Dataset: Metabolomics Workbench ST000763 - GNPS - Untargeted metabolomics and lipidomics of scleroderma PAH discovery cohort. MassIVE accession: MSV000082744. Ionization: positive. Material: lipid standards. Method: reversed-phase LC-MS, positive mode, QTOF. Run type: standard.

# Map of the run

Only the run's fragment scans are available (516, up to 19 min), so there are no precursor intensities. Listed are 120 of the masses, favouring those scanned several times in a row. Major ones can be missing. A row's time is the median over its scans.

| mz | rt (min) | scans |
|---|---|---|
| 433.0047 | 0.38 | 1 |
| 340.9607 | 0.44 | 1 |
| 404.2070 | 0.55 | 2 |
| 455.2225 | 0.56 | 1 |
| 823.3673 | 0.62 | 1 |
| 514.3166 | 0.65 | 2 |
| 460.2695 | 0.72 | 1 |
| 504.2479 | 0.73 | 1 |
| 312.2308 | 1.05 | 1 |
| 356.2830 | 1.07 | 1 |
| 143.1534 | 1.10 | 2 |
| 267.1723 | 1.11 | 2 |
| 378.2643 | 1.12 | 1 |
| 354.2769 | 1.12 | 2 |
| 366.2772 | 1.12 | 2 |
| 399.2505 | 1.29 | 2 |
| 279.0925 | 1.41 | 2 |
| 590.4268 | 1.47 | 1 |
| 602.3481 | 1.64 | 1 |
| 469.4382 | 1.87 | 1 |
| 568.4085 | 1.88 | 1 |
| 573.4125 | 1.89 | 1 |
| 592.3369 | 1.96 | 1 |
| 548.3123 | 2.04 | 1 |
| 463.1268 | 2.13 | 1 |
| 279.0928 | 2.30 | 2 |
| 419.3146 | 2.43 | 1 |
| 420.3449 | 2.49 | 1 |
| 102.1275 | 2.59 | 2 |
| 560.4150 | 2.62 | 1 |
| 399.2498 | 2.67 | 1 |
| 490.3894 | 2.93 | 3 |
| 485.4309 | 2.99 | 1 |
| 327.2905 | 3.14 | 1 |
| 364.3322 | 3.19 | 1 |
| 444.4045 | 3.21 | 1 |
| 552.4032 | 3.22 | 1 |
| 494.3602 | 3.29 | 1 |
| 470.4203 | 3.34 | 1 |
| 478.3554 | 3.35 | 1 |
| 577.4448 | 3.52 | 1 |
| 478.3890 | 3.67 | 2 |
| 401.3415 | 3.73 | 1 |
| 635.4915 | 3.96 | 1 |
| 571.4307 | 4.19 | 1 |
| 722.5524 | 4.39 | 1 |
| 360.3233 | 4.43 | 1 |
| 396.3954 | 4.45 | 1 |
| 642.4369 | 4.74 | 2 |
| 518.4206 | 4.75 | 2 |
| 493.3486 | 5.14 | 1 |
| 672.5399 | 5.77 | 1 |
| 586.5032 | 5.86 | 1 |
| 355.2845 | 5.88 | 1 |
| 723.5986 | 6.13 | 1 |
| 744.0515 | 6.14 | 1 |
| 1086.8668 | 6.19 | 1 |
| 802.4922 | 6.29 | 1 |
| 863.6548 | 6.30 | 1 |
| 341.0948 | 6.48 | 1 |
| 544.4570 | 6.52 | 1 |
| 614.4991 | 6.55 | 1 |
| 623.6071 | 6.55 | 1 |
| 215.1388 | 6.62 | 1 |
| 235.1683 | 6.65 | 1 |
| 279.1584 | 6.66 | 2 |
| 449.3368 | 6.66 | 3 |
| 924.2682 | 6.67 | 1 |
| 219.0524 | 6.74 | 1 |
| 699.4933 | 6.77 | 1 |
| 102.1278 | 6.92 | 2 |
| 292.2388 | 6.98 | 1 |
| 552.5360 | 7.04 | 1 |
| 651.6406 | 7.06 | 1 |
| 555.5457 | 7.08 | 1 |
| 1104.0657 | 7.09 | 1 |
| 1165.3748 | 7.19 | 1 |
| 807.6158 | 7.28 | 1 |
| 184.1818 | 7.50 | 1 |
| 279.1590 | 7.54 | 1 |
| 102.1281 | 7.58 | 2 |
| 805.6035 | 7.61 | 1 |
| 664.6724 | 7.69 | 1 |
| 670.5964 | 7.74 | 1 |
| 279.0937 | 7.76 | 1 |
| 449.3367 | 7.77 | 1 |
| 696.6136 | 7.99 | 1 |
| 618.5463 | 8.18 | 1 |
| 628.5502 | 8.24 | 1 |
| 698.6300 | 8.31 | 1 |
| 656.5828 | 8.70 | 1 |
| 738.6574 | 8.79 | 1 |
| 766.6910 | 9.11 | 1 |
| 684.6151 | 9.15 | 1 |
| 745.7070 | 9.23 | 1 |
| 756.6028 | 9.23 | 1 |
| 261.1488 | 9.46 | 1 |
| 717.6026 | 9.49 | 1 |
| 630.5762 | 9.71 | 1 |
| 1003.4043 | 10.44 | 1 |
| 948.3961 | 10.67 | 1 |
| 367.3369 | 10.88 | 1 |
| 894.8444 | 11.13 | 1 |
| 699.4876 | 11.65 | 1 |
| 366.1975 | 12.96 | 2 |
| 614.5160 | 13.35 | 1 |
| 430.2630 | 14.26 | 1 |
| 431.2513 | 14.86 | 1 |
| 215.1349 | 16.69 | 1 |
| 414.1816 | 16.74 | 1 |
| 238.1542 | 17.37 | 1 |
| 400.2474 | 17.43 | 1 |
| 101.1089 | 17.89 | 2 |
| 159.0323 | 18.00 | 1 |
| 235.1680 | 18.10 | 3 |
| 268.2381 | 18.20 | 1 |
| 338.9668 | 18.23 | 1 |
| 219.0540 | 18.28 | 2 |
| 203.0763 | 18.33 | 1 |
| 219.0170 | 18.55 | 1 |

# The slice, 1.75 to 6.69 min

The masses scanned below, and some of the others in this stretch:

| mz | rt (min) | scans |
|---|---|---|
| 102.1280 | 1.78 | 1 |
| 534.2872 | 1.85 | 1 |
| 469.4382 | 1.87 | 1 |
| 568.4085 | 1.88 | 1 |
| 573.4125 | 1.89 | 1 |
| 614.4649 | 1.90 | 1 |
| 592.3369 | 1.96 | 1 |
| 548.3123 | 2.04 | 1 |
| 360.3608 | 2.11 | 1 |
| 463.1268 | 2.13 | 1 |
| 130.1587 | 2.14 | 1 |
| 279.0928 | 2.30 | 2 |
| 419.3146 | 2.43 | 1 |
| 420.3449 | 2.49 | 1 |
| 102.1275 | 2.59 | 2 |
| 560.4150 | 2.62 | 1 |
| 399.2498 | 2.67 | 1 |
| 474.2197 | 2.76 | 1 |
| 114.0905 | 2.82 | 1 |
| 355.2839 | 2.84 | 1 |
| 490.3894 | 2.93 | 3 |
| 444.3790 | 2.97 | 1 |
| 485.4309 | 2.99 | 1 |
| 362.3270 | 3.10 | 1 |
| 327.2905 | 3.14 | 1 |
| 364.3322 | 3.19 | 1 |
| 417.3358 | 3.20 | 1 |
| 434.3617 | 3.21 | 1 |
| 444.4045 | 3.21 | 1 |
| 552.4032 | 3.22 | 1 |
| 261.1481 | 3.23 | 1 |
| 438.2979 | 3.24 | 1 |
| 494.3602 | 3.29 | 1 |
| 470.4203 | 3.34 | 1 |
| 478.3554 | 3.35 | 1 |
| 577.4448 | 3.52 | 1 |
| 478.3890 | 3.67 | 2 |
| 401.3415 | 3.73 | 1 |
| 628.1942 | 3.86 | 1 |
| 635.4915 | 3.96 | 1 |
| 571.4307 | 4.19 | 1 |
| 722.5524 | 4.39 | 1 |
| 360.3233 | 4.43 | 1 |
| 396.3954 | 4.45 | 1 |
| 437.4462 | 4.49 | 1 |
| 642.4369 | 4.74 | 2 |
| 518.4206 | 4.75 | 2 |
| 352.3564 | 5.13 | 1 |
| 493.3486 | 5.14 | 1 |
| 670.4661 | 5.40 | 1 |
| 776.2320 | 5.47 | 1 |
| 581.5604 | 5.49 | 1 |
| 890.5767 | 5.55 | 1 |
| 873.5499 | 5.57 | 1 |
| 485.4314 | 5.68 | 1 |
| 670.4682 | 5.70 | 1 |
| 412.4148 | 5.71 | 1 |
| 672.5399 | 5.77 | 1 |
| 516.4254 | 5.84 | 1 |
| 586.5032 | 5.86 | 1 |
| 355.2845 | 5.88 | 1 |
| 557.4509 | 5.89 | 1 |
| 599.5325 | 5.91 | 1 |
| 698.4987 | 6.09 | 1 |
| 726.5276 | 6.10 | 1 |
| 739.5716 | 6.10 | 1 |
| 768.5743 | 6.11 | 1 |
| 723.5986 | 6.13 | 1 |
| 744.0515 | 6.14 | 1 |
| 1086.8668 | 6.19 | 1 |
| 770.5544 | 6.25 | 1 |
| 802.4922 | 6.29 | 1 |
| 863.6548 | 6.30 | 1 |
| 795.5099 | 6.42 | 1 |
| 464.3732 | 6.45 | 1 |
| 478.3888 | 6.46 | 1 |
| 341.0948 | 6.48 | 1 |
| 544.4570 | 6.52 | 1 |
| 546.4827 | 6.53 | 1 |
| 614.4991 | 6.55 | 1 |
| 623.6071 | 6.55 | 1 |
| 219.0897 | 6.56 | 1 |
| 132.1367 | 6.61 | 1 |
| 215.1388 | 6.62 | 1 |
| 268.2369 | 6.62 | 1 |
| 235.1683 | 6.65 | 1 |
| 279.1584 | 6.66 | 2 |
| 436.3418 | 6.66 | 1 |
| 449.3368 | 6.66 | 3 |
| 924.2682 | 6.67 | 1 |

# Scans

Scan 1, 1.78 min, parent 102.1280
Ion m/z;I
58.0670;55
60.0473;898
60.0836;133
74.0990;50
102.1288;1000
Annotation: Tentative composition C6H16N+.

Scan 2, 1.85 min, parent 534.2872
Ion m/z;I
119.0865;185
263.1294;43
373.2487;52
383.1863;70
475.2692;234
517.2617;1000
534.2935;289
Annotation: Neutral losses: NH3 to 517.2617. Low-mass fragments fit 119.0865 C9H11+. Formula candidates: C32H40NO6+ 0.12.

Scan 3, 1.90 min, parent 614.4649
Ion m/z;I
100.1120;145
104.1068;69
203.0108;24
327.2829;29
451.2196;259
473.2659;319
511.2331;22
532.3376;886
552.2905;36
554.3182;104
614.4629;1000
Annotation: Low-mass fragments fit 104.1068 C5H14NO+, 100.1120 C6H14N+.

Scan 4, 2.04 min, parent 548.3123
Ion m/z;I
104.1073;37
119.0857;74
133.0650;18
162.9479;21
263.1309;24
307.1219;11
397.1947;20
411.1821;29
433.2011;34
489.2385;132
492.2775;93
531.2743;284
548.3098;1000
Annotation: Neutral losses: C3H9N to 489.2385. Low-mass fragments fit 119.0857 C9H11+, 104.1073 C5H14NO+.

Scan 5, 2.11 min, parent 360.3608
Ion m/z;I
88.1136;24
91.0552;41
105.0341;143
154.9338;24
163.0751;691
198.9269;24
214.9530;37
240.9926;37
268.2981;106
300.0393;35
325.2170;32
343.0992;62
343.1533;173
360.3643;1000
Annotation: Tentative composition C25H46N+.

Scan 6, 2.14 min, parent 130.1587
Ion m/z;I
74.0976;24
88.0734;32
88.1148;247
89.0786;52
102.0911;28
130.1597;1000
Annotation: The ion is C8H20N+.

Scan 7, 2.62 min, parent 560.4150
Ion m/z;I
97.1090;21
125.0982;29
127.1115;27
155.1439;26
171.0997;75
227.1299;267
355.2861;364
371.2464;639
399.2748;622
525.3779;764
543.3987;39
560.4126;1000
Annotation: The ion is C30H58NO8+. Likely class: Glycerolipids.
Fragment ions:
  227.1299 = C15H17NO+•
  355.2861 = C21H39O4+
  399.2748 = C22H39O6+
  525.3779 = C30H53O7+
  560.4126 = C30H58NO8+ (precursor)

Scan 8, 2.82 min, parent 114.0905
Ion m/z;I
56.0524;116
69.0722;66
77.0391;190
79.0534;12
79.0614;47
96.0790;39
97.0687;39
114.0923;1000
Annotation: Tentative composition C6H12NO+. This spectrum alone may not be enough to confirm it.

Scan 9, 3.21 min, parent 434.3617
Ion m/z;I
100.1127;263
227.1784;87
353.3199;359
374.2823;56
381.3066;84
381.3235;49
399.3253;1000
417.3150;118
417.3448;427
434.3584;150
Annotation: The ion is C27H48NO3+. Likely class: Steroids and steroid derivatives.
Fragment ions:
  227.1784 = C17H23+
  353.3199 = C26H41+
  399.3253 = C27H43O2+
  434.3584 = C27H48NO3+ (precursor)

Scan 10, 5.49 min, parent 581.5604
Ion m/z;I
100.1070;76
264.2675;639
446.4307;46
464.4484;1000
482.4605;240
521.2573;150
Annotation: Formula candidates: C36H73N2O3+ 0.75. The first would be C36H72N2O3 as [M+H]+. If C36H73N2O3+: fragments: 464.4484 C30H58NO2+, 264.2675 C18H34N+.

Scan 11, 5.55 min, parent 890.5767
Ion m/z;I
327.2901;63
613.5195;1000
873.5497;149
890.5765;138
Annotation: Ion C46H85NO13P+, likely [M+NH4]+ of C46H81O13P; structure open. Likely class: Glycerophospholipids.
Fragment ions:
  327.2901 = C20H39O3+
  613.5195 = C40H69O4+
  873.5497 = C46H82O13P+
  890.5765 = C46H85NO13P+ (precursor)

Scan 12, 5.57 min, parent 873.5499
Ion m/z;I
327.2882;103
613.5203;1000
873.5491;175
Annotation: Appears at about the same time as scan 11, and together they fit one molecule, C46H81O13P, as [M+NH4]+ there and [M+H]+ here. [M+H]+ of PI 37:4, C46H81O13P.
Fragment ions:
  327.2882 = C20H39O3+
  613.5203 = C40H69O4+
  873.5491 = C46H82O13P+ (precursor)

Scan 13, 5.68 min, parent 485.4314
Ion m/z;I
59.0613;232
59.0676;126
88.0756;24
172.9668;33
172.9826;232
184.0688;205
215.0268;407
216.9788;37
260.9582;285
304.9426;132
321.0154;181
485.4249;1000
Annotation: Low-mass fragments fit 88.0756 C4H10NO+, 59.0613 C2H7N2+.

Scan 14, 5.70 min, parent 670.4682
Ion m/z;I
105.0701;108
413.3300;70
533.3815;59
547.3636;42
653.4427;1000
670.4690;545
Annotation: [M+NH4]+ of C40H60O7; a weak lead is CCCCCCCCCCCCCCCCCC(=O)OCC(O)C1OC(c2ccc(C)cc2)OC2COC(c3ccc(C)cc3)OC21 or something close to it.
Fragment ions:
  105.0701 = C8H9+
  533.3815 = C32H53O6+
  547.3636 = C32H51O7+
  653.4427 = C40H61O7+
  670.4690 = C40H64NO7+ (precursor)

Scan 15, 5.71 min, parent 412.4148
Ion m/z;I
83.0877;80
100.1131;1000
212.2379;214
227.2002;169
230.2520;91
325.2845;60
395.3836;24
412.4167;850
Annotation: Ion C26H54NO2+, likely [M+H]+ of C26H53NO2; structure open. Likely class: Fatty Acyls.
Structure candidates for C26H53NO2 [M+H]+, most likely first:
  N-dodecyl-N-(2-hydroxyethyl)dodecanamide, CCCCCCCCCCCCN(CCO)C(=O)CCCCCCCCCCC (0.18)
  CCCCCCCCCCCCNCCOC(=O)CCCCCCCCCCC (in silico) (0.05)
  not listed (0.77)
Fragment ions:
  100.1131 = C6H14N+
  212.2379 = C14H30N+
  227.2002 = C14H27O2+
  412.4167 = C26H54NO2+ (precursor)

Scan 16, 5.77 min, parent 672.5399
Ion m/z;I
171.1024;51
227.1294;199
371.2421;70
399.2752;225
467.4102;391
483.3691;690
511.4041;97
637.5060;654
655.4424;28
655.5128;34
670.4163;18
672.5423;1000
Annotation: Tentative composition C38H74NO8+.
Fragment ions:
  171.1024 = C9H15O3+
  227.1294 = C12H19O4+
  371.2421 = C20H35O6+
  399.2752 = C22H39O6+
  467.4102 = C29H55O4+
  483.3691 = C28H51O6+
  637.5060 = C38H69O7+
  655.5128 = C38H71O8+
  672.5423 = C38H74NO8+ (precursor)

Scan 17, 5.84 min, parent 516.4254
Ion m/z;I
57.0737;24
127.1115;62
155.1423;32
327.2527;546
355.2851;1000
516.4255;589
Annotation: Ion C29H58NO6+, likely [M+NH4]+ of C29H54O6; structure open. Likely class: Glycerolipids.
Fragment ions:
  127.1115 = C8H15O+
  327.2527 = C19H35O4+
  355.2851 = C21H39O4+
  516.4255 = C29H58NO6+ (precursor)

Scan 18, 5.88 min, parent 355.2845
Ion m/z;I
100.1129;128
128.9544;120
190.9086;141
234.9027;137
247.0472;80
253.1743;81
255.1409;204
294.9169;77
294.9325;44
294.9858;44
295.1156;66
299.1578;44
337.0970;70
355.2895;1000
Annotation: Low-mass fragments fit 100.1129 C6H14N+.

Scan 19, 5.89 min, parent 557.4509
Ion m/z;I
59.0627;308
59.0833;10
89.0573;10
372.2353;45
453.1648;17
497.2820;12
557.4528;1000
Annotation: The ion is C31H61N2O6+. Another ion of the same compound would help confirm this.

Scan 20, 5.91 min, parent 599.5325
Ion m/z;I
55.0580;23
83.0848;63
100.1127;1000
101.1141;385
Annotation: Low-mass fragments fit 100.1127 C6H14N+, 83.0848 C6H11+.

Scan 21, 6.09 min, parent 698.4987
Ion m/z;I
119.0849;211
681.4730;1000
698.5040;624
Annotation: Tentative composition C42H68NO7+.
Structure candidates for C42H64O7 [M+NH4]+, most likely first:
  CCCCCCCCCCCCCCCCCC(=O)OCC(O)C1OC(c2ccc(C)c(C)c2)OC2COC(c3ccc(C)c(C)c3)OC21 (0.14)
  not listed (0.86)
Fragment ions:
  119.0849 = C9H11+
  681.4730 = C42H65O7+
  698.5040 = C42H68NO7+ (precursor)

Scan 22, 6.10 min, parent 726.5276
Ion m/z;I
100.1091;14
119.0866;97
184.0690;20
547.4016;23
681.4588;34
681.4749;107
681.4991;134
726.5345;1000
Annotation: Neutral losses: C2H7N to 681.4749. Low-mass fragments fit 119.0866 C9H11+.

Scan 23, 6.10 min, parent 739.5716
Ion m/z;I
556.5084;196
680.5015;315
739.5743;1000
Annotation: Ion C40H81N2NaO6P+, likely [M+Na]+ of C40H81N2O6P; structure open. Likely class: Sphingolipids.
Fragment ions:
  680.5015 = C37H72NNaO6P+
  739.5743 = C40H81N2NaO6P+ (precursor)

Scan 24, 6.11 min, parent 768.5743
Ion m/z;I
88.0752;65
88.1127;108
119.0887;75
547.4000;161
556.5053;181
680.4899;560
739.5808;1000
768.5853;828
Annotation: Low-mass fragments fit 88.1127 C5H14N+, 88.0752 C4H10NO+.

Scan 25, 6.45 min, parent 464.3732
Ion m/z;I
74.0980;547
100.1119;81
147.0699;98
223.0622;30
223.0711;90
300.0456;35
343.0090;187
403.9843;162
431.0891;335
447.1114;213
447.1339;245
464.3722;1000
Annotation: Tentative composition C28H50NO4+. This scan alone may not settle the call. Some main peaks are unassigned, so the spectrum may be mixed.

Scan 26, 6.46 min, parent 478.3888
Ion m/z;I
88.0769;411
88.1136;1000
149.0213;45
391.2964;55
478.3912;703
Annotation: Tentative composition C29H52NO4+. This scan alone may not settle the call.

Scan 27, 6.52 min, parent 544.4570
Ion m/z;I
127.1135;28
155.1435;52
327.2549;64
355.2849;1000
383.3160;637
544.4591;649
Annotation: Ion C31H62NO6+, likely [M+NH4]+ of C31H58O6; structure open. Likely class: Glycerolipids.
Fragment ions:
  155.1435 = C10H19O+
  327.2549 = C19H35O4+
  355.2849 = C21H39O4+
  383.3160 = C23H43O4+
  544.4591 = C31H62NO6+ (precursor)

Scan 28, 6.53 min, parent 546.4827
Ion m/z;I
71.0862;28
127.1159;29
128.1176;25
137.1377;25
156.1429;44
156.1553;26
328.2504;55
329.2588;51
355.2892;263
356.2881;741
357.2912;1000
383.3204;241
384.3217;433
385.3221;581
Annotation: Tentative composition C33H65NNaO3+. Another ion of the same compound would help confirm this. Some main peaks are unassigned, so the spectrum may be mixed.

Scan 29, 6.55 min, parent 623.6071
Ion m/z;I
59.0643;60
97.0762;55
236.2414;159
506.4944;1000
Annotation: Tentative composition C39H79N2O3+.
Fragment ions:
  97.0762 = C5H9N2+
  506.4944 = C33H64NO2+

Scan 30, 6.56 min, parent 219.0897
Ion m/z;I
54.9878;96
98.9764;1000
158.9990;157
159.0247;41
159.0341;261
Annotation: Reads as metal adduct ion.

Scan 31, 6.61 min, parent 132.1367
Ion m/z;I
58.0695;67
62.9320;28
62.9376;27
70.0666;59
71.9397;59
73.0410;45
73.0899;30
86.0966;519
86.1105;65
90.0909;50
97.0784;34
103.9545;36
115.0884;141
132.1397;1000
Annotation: Ion C7H18NO+, likely [M+H]+ of C7H17NO; structure open.
Fragment ions:
  86.0966 = C5H12N+
  90.0909 = C4H12NO+
  132.1397 = C7H18NO+ (precursor)

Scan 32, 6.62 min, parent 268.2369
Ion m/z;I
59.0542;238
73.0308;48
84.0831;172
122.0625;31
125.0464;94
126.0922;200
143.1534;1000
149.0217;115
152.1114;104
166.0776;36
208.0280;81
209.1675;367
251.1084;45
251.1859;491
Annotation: Low-mass fragments fit 143.1534 C8H19N2+.

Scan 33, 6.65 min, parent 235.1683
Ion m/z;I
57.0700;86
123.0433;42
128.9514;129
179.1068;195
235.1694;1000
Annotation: Ion C15H23O2+, likely [M+H]+ of C15H22O2; structure open.
Structure candidates for C15H22O2 [M+H]+, most likely first:
  Petasol, C=C(C)C1CC2(C)C(=CC1=O)CCC(O)C2C (0.30)
  3,5-Ditert-butyl-4-hydroxybenzaldehyde, CC(C)(C)c1cc(C=O)cc(C(C)(C)C)c1O (0.08)
  3,5-Di-tert-butylsalicylaldehyde, CC(C)(C)c1cc(C=O)c(O)c(C(C)(C)C)c1 (0.04)
  not listed (0.58)
Fragment ions:
  57.0700 = C4H9+
  123.0433 = C7H7O2+
  179.1068 = C11H15O2+
  235.1694 = C15H23O2+ (precursor)

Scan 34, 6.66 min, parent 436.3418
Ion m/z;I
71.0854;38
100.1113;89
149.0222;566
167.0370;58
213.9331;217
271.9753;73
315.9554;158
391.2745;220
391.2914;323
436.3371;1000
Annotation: Low-mass fragments fit 100.1113 C6H14N+, 71.0854 C5H11+.

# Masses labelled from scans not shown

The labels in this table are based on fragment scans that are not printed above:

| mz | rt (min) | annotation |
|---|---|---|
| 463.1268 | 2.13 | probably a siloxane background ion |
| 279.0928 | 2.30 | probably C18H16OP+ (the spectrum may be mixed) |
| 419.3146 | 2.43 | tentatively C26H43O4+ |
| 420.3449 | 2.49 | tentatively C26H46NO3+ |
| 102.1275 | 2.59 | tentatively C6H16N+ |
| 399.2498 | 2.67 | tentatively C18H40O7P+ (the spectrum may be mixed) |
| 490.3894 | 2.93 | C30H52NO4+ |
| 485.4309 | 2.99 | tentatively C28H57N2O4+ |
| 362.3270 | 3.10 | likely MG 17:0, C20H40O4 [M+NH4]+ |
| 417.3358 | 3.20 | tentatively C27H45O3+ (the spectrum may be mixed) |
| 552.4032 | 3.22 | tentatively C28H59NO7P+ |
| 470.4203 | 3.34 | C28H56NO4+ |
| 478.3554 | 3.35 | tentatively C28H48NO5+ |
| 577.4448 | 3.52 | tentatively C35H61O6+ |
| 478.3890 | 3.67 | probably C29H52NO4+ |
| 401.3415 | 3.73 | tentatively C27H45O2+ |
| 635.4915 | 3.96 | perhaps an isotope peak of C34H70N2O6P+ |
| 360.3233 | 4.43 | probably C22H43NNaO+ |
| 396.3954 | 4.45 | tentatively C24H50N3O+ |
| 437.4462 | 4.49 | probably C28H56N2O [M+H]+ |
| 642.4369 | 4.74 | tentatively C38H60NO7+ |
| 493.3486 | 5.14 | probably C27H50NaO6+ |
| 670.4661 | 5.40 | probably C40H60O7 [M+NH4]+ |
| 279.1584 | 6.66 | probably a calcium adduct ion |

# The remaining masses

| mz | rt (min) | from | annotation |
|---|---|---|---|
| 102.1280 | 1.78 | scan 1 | tentatively C6H16N+ |
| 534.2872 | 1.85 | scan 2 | unknown |
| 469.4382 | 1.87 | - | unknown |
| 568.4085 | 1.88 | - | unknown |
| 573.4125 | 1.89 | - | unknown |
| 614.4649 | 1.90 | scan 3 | unknown |
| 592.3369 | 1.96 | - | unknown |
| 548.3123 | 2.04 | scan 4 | unknown |
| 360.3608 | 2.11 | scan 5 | tentatively C25H46N+ |
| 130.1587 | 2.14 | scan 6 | probably C8H20N+ |
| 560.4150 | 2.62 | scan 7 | C30H58NO8+ |
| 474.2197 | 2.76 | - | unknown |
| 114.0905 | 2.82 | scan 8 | tentatively C6H12NO+ |
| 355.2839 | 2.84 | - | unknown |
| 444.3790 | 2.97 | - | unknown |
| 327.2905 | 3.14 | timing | probably [M+H-H2O]+ of the molecule that gives 362.3270 (likely MG 17:0) |
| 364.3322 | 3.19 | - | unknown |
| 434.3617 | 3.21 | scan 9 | C27H48NO3+ |
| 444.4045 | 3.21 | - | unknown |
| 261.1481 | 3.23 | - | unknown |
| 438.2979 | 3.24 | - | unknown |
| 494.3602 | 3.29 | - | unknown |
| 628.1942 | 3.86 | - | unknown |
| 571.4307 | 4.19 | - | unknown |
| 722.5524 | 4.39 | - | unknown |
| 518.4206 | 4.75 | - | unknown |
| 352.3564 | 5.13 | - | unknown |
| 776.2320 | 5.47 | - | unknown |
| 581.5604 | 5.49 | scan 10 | unknown |
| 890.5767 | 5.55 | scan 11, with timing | probably [M+NH4]+ of the molecule that gives 873.5499 (PI 37:4) |
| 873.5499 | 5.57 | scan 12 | PI 37:4, C46H81O13P [M+H]+ |
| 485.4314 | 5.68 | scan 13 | unknown |
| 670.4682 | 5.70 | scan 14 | tentatively CCCCCCCCCCCCCCCCCC(=O)OCC(O)C1OC(c2ccc(C)cc2)OC2COC(c3ccc(C)cc3)OC21 or an isomer, C40H60O7 [M+NH4]+, usually a lab contaminant |
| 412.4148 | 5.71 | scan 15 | probably C26H53NO2 [M+H]+ |
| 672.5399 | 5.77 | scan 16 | tentatively C38H74NO8+ |
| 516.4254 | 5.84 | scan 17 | probably C29H54O6 [M+NH4]+ |
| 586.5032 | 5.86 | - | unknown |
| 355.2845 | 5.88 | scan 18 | unknown |
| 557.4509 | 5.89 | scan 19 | probably C31H61N2O6+ |
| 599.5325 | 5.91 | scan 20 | unknown |
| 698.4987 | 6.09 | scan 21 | tentatively C42H68NO7+ |
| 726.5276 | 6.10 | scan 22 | unknown |
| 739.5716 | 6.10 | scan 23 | probably C40H81N2O6P [M+Na]+ |
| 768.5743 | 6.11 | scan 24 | unknown |
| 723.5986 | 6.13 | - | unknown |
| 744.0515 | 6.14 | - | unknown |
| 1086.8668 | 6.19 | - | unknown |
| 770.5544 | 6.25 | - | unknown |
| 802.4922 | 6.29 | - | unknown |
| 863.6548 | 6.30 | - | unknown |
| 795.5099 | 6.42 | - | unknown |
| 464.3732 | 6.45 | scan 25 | tentatively C28H50NO4+ (the spectrum may be mixed) |
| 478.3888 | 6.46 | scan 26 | tentatively C29H52NO4+ |
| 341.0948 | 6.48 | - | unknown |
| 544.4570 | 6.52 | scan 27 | probably C31H58O6 [M+NH4]+ |
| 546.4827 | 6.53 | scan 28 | tentatively C33H65NNaO3+ (the spectrum may be mixed) |
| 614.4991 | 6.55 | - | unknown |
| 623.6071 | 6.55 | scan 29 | tentatively C39H79N2O3+ |
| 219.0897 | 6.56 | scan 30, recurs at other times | probably a metal adduct ion (perhaps background, or a peak's tail) |
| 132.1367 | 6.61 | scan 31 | probably C7H17NO [M+H]+ |
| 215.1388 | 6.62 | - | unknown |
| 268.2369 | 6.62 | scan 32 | unknown |
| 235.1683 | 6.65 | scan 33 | probably C15H22O2 [M+H]+ |
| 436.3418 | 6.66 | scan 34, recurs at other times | unknown (perhaps background, or a peak's tail) |
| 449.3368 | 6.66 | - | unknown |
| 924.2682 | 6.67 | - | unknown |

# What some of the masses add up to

- At 3.10 min, 2 masses probably come from one molecule, likely MG 17:0 (C20H40O4): 362.3270 [M+NH4]+ and 327.2905 [M+H-H2O]+.
- At 5.57 min, 2 masses probably come from one molecule, PI 37:4 (C46H81O13P): 873.5499 [M+H]+ and 890.5767 [M+NH4]+.